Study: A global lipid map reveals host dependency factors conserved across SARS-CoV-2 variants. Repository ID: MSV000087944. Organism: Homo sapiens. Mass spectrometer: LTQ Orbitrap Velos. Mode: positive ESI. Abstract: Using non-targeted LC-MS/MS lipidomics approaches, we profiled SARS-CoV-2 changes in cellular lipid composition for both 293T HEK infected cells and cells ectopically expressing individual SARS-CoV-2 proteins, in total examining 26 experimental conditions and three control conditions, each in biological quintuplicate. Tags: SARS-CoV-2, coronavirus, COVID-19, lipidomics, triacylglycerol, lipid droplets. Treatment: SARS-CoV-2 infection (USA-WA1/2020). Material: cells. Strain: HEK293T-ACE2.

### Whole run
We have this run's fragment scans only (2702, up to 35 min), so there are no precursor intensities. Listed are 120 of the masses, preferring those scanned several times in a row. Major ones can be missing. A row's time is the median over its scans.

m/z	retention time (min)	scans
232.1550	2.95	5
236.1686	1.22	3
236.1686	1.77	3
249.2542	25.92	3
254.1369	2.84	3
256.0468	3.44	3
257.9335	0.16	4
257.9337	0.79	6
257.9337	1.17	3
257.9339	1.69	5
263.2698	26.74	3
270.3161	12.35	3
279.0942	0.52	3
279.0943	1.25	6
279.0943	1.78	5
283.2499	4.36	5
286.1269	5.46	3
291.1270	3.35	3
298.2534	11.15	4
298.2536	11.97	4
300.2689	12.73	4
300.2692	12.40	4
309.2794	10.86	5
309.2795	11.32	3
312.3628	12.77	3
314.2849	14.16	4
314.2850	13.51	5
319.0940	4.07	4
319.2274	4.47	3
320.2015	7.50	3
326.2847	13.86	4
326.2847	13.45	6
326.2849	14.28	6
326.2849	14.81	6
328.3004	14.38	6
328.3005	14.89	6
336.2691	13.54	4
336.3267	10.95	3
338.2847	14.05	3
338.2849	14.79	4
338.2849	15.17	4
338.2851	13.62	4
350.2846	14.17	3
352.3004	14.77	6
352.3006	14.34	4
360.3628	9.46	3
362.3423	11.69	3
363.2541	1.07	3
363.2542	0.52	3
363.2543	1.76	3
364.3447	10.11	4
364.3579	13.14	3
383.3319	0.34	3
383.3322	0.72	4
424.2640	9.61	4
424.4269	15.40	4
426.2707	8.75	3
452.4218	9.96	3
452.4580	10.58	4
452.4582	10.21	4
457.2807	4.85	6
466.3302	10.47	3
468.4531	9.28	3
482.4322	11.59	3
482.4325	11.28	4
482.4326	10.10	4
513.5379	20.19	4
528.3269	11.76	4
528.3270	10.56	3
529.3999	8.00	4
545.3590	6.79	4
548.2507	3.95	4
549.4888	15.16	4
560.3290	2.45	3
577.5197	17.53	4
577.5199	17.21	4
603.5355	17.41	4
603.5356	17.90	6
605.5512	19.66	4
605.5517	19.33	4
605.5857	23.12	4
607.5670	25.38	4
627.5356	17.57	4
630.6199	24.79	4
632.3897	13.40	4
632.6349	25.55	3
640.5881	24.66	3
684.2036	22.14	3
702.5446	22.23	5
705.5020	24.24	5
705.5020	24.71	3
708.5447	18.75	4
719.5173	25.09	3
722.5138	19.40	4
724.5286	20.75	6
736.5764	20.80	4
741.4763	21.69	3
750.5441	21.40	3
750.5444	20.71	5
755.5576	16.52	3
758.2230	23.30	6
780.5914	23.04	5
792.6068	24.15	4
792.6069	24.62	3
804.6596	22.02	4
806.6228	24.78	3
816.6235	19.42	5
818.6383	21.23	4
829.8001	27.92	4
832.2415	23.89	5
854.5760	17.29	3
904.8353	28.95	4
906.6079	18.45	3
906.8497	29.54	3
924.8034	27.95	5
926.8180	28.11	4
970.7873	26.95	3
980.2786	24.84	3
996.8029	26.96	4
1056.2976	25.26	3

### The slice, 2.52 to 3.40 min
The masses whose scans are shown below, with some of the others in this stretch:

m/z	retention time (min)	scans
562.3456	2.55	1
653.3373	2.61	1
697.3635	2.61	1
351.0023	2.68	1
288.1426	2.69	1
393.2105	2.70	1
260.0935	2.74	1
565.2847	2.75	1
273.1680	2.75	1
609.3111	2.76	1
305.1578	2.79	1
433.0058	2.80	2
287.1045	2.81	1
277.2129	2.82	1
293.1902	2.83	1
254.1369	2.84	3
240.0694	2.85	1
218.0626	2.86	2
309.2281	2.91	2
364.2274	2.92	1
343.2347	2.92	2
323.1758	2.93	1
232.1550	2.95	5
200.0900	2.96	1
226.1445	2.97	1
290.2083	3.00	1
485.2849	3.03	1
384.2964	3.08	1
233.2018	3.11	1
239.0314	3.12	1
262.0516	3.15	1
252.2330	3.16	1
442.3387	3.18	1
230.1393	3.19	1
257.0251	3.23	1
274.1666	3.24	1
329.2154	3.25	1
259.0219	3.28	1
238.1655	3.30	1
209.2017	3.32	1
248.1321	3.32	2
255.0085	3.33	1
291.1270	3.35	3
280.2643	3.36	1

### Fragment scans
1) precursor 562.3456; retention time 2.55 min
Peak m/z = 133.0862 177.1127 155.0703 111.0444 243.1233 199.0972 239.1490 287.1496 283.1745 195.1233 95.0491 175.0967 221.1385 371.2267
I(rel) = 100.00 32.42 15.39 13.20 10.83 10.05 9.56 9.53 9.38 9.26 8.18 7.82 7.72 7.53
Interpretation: Low-mass fragments fit 155.0703 C8H11O3+, 133.0862 C6H13O3+, 111.0444 C6H7O2+, 95.0491 C6H7O+. Often a marker: 133.0862 (polyethylene glycol unit); isomers are possible. No formula scored well. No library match.

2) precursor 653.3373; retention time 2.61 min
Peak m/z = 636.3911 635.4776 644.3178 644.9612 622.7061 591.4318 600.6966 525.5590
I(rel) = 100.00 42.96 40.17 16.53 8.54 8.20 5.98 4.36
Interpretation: Best ion formula, uncertain: C28H54NaO15+. This ion alone may not settle the call.

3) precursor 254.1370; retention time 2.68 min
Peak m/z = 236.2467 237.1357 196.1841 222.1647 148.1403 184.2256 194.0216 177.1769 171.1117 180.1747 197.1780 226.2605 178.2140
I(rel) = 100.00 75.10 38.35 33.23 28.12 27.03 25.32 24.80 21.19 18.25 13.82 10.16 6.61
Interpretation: Best ion formula, uncertain: C11H21NNaO4+. This ion alone may not settle the call. Some main peaks are unassigned, so the spectrum may be mixed.

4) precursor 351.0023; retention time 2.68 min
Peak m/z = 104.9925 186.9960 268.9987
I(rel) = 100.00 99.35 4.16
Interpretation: Likely salt cluster ion: C8H12O8Na5+. Confidence 0.97.

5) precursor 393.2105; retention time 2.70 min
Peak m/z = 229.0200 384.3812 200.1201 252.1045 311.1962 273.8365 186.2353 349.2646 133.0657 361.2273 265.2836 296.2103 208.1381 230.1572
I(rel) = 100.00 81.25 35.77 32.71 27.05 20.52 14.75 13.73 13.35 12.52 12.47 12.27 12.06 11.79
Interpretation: Best ion formula, uncertain: C16H34NaO9+. This ion alone may not settle the call. Some main peaks are unassigned, so the spectrum may be mixed.

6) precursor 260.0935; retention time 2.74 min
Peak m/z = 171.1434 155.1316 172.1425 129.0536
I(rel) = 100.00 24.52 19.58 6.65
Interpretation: Best ion formula, uncertain: C9H19NNaO4S+. This scan alone may not settle the call. Some main peaks are unassigned, so the spectrum may be mixed.

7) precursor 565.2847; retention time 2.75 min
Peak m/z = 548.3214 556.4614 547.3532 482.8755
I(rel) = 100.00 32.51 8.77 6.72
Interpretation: Best ion formula, uncertain: C24H46NaO13+. This ion alone may not settle the call. Some main peaks are unassigned, so the spectrum may be mixed.

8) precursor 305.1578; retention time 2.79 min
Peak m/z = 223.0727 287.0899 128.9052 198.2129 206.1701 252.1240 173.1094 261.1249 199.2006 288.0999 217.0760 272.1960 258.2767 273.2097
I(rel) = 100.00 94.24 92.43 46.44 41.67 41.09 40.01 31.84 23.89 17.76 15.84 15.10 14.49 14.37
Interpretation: Composition C12H26NaO7+; not identified further. This ion alone may not settle the call. Some main peaks are unassigned, so the spectrum may be mixed.

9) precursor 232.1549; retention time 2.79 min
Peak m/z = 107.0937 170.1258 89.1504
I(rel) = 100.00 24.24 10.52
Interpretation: Best ion formula, uncertain: C11H22NO4+. This scan alone may not settle the call. Some main peaks are unassigned, so the spectrum may be mixed.

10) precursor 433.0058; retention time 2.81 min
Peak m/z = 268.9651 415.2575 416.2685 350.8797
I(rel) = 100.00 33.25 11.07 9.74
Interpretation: Likely inorganic or metal-containing ion. Confidence 0.80.

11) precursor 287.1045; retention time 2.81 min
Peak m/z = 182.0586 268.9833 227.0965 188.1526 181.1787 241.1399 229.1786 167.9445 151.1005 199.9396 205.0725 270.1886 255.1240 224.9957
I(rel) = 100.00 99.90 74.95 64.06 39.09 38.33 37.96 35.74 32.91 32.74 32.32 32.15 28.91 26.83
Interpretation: No formula scored well. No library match.

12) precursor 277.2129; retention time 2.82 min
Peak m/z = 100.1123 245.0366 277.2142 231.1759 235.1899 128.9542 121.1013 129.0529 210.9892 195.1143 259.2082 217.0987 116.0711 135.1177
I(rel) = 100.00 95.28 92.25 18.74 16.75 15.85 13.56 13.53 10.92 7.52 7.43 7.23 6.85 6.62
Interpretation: Low-mass fragments fit 116.0711 C5H10NO2+, 100.1123 C6H14N+. No formula scored well. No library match.

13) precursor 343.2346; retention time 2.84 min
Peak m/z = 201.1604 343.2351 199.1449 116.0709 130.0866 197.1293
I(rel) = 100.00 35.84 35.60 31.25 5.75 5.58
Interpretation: Formula candidates: C16H31N4O4+ 0.79. The first would be C16H30N4O4 as [M+H]+. Assuming C16H31N4O4+: fragments: 201.1604 C10H21N2O2+, 199.1449 C10H19N2O2+, 197.1293 C10H17N2O2+, 130.0866 C6H12NO2+, 116.0709 C5H10NO2+. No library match.

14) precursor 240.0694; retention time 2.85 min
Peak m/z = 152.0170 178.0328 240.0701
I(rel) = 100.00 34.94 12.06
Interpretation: Level 4: C11H13NO3S | [M+H]+.
Peak assignments:
240.0701 C11H14NO3S+ precursor
178.0328 C9H8NOS+ (loss of C2H6O2)
152.0170 C7H6NOS+ (loss of C4H8O2)

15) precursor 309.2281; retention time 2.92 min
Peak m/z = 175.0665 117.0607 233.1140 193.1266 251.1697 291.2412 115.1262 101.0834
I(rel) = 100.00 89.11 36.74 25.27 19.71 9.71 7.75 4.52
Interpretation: Composition C15H33O6+; not identified further. This scan alone may not settle the call. Some main peaks are unassigned, so the spectrum may be mixed.

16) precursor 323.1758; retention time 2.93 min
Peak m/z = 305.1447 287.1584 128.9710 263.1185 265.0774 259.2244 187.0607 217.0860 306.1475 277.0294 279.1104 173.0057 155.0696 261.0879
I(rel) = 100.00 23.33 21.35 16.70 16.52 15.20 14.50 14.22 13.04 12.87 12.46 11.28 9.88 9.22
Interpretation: Best ion formula, uncertain: C20H23N2O2+. This scan alone may not settle the call. Some main peaks are unassigned, so the spectrum may be mixed.

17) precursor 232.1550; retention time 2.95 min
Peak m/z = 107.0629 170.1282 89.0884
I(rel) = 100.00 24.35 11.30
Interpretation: Best ion formula, uncertain: C11H22NO4+. Some main peaks are unassigned, so the spectrum may be mixed.

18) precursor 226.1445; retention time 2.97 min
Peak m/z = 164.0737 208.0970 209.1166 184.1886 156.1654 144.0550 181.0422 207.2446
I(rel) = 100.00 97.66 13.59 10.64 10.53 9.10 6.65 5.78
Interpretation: Best ion formula, uncertain: C12H20NO3+. This scan alone may not settle the call. Some main peaks are unassigned, so the spectrum may be mixed.

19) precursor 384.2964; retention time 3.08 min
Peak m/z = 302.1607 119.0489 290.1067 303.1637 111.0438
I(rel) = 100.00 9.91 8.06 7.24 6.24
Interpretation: Composition C18H42NO7+; not identified further. This scan alone may not settle the call.

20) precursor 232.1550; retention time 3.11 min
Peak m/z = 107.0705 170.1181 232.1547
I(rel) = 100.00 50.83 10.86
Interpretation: Best ion formula, uncertain: C11H22NO4+. Confidence 0.64.
Peak assignments:
232.1547 C11H22NO4+ precursor
170.1181 C9H16NO2+ (loss of C2H6O2)
107.0705 C4H11O3+ (loss of C7H11NO)

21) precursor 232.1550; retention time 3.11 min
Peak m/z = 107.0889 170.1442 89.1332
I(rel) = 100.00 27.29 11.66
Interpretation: Best ion formula, uncertain: C11H22NO4+. This scan alone may not settle the call. Some main peaks are unassigned, so the spectrum may be mixed.

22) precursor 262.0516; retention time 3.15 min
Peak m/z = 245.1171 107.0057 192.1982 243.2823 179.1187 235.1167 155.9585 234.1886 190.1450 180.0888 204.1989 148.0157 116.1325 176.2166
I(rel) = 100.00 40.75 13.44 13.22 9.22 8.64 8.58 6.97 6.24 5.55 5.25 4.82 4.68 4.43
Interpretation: Best ion formula, uncertain: C11H13NNaO3S+. This ion alone may not settle the call. Some main peaks are unassigned, so the spectrum may be mixed.

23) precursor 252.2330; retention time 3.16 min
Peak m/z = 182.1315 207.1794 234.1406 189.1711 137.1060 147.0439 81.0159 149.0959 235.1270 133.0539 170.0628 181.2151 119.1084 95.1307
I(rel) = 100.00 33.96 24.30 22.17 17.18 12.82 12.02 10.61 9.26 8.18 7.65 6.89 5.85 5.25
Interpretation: Best ion formula, uncertain: C16H30NO+. This scan alone may not settle the call. Some main peaks are unassigned, so the spectrum may be mixed.

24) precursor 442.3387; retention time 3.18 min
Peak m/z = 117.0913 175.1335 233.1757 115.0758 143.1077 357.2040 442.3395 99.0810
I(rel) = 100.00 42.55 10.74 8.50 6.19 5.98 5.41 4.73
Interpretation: Likely PPG (7), CC(O)COC(C)COC(C)COC(C)COC(C)COC(C)COC(C)CO (C21H44O8, [M+NH4]+). Confidence 0.74. Class: Organooxygen compounds.
Ranked candidates for C21H44O8 [M+NH4]+:
74% PPG (7), CC(O)COC(C)COC(C)COC(C)COC(C)COC(C)COC(C)CO
4% CC(O)COCC(C)OCC(C)OCC(C)OCC(C)OCC(C)OCC(C)O
22% other
Peak assignments:
442.3395 C21H48NO8+ precursor
233.1757 C12H25O4+
175.1335 C9H19O3+
143.1077 C8H15O2+
117.0913 C6H13O2+
115.0758 C6H11O2+
99.0810 C6H11O+

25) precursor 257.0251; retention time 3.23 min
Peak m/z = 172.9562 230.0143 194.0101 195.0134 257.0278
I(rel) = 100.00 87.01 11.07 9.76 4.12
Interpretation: Ion C11H11Cl2N2O+, likely [M+H]+ of C11H10Cl2N2O; structure open. Confidence 0.89. Class: Benzene and substituted derivatives.
Peak assignments:
257.0278 C11H11Cl2N2O+ precursor
230.0143 C10H10Cl2NO+ (loss of HCN)
172.9562 C7H3Cl2O+ (loss of C4H8N2)

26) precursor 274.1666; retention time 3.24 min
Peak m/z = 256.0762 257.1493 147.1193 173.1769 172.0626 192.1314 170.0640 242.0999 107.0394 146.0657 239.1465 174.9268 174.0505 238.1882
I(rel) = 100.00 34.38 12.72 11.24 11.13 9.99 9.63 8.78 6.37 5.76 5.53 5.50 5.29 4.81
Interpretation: Low-mass fragments fit 172.0626 C8H6N5+. No formula scored well. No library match.

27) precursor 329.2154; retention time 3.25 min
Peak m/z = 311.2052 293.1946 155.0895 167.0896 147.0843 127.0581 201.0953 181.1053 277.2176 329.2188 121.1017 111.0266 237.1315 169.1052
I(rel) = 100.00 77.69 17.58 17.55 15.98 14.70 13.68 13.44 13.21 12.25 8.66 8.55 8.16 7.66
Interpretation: Best ion formula, uncertain: C18H33O3S+. Confidence 0.54.
Peak assignments:
329.2188 C18H33O3S+ precursor
311.2052 C18H31O2S+ (loss of H2O)
293.1946 C18H29OS+ (loss of 2 H2O)
277.2176 C18H29O2+
201.0953 C10H17O2S+ (loss of C8H16O)
181.1053 C11H17S+ (loss of C7H16O3)
169.1052 C10H17S+ (loss of C8H16O3)
167.0896 C10H15S+ (loss of C8H18O3)
155.0895 C9H15S+ (loss of C9H18O3)
147.0843 C7H15OS+ (loss of C11H18O2)
127.0581 C7H11S+
121.1017 C9H13+
111.0266 C6H7S+

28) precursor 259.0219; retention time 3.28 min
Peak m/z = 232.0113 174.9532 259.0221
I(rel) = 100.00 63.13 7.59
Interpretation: Best ion formula, uncertain: C11H11Cl2N2O+. What was isolated is the M+2 isotope of that ion.

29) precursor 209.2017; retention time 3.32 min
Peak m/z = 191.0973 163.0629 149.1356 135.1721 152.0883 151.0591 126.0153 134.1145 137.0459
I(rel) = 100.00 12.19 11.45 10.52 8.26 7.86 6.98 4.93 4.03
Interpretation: Best ion formula, uncertain: C13H25N2+. This scan alone may not settle the call. Some main peaks are unassigned, so the spectrum may be mixed.

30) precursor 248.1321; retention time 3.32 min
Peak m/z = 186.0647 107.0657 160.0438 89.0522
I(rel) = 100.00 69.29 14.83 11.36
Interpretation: Best ion formula, uncertain: C11H22NO3S+. This scan alone may not settle the call. Some main peaks are unassigned, so the spectrum may be mixed.

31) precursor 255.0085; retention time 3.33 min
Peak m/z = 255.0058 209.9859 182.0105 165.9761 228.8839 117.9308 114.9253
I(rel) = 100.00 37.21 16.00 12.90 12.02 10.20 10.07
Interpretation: Likely inorganic or metal-containing ion. Confidence 0.65.

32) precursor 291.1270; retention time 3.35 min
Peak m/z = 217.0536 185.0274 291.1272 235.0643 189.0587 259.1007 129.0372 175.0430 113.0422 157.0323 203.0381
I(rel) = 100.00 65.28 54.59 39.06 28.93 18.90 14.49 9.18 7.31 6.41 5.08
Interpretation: Best ion formula, uncertain: C13H23O5S+. Confidence 0.66.
Peak assignments:
291.1272 C13H23O5S+ precursor
259.1007 C12H19O4S+ (loss of CH4O)
235.0643 C9H15O5S+ (loss of C4H8)
217.0536 C9H13O4S+ (loss of C4H10O)
203.0381 C8H11O4S+ (loss of C5H12O)
189.0587 C8H13O3S+ (loss of C5H10O2)
175.0430 C7H11O3S+ (loss of C6H12O2)
157.0323 C7H9O2S+ (loss of C6H14O3)
129.0372 C6H9OS+ (loss of C7H14O4)
113.0422 C6H9S+ (loss of C7H14O5)

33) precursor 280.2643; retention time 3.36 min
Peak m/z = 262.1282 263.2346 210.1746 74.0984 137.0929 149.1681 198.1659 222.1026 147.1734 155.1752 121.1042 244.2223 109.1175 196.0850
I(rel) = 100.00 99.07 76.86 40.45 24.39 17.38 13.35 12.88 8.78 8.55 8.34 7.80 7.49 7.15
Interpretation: Best ion formula, uncertain: C18H34NO+. This scan alone may not settle the call. Some main peaks are unassigned, so the spectrum may be mixed.

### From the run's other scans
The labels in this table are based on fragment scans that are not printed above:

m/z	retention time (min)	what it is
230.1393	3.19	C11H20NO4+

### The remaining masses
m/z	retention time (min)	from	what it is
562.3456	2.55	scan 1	unassigned
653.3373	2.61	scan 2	tentatively C28H54NaO15+
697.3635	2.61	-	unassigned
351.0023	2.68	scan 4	probably a salt cluster ion
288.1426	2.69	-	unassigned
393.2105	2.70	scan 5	tentatively C16H34NaO9+ (the spectrum may be mixed)
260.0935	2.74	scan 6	tentatively C9H19NNaO4S+ (the spectrum may be mixed)
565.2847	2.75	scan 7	tentatively C24H46NaO13+ (the spectrum may be mixed)
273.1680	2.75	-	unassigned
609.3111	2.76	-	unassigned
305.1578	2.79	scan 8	probably C12H26NaO7+ (the spectrum may be mixed)
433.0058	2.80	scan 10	probably an inorganic or metal-containing ion
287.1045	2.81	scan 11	unassigned
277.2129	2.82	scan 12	unassigned
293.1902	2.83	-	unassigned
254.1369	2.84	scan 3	tentatively C11H21NNaO4+ (the spectrum may be mixed)
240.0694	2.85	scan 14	probably C11H13NO3S [M+H]+
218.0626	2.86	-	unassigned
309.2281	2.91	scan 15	probably C15H33O6+ (the spectrum may be mixed)
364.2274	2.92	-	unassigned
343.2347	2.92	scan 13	unassigned
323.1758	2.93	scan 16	tentatively C20H23N2O2+ (the spectrum may be mixed)
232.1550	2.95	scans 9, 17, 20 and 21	tentatively C11H22NO4+ (the spectrum may be mixed)
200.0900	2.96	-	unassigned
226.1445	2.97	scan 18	tentatively C12H20NO3+ (the spectrum may be mixed)
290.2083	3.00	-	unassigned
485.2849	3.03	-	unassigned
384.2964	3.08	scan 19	probably C18H42NO7+
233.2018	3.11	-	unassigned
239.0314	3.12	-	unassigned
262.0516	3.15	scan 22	tentatively C11H13NNaO3S+ (the spectrum may be mixed)
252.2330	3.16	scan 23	tentatively C16H30NO+ (the spectrum may be mixed)
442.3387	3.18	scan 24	likely PPG (7), C21H44O8 [M+NH4]+, usually a lab contaminant
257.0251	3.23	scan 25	probably C11H10Cl2N2O [M+H]+
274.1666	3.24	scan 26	unassigned
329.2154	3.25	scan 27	tentatively C18H33O3S+
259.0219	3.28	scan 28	perhaps an isotope peak of C11H11Cl2N2O+
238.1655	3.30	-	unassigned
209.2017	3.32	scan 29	tentatively C13H25N2+ (the spectrum may be mixed)
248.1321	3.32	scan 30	tentatively C11H22NO3S+ (the spectrum may be mixed)
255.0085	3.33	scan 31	probably an inorganic or metal-containing ion
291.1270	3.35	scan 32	tentatively C13H23O5S+
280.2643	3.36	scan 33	tentatively C18H34NO+ (the spectrum may be mixed)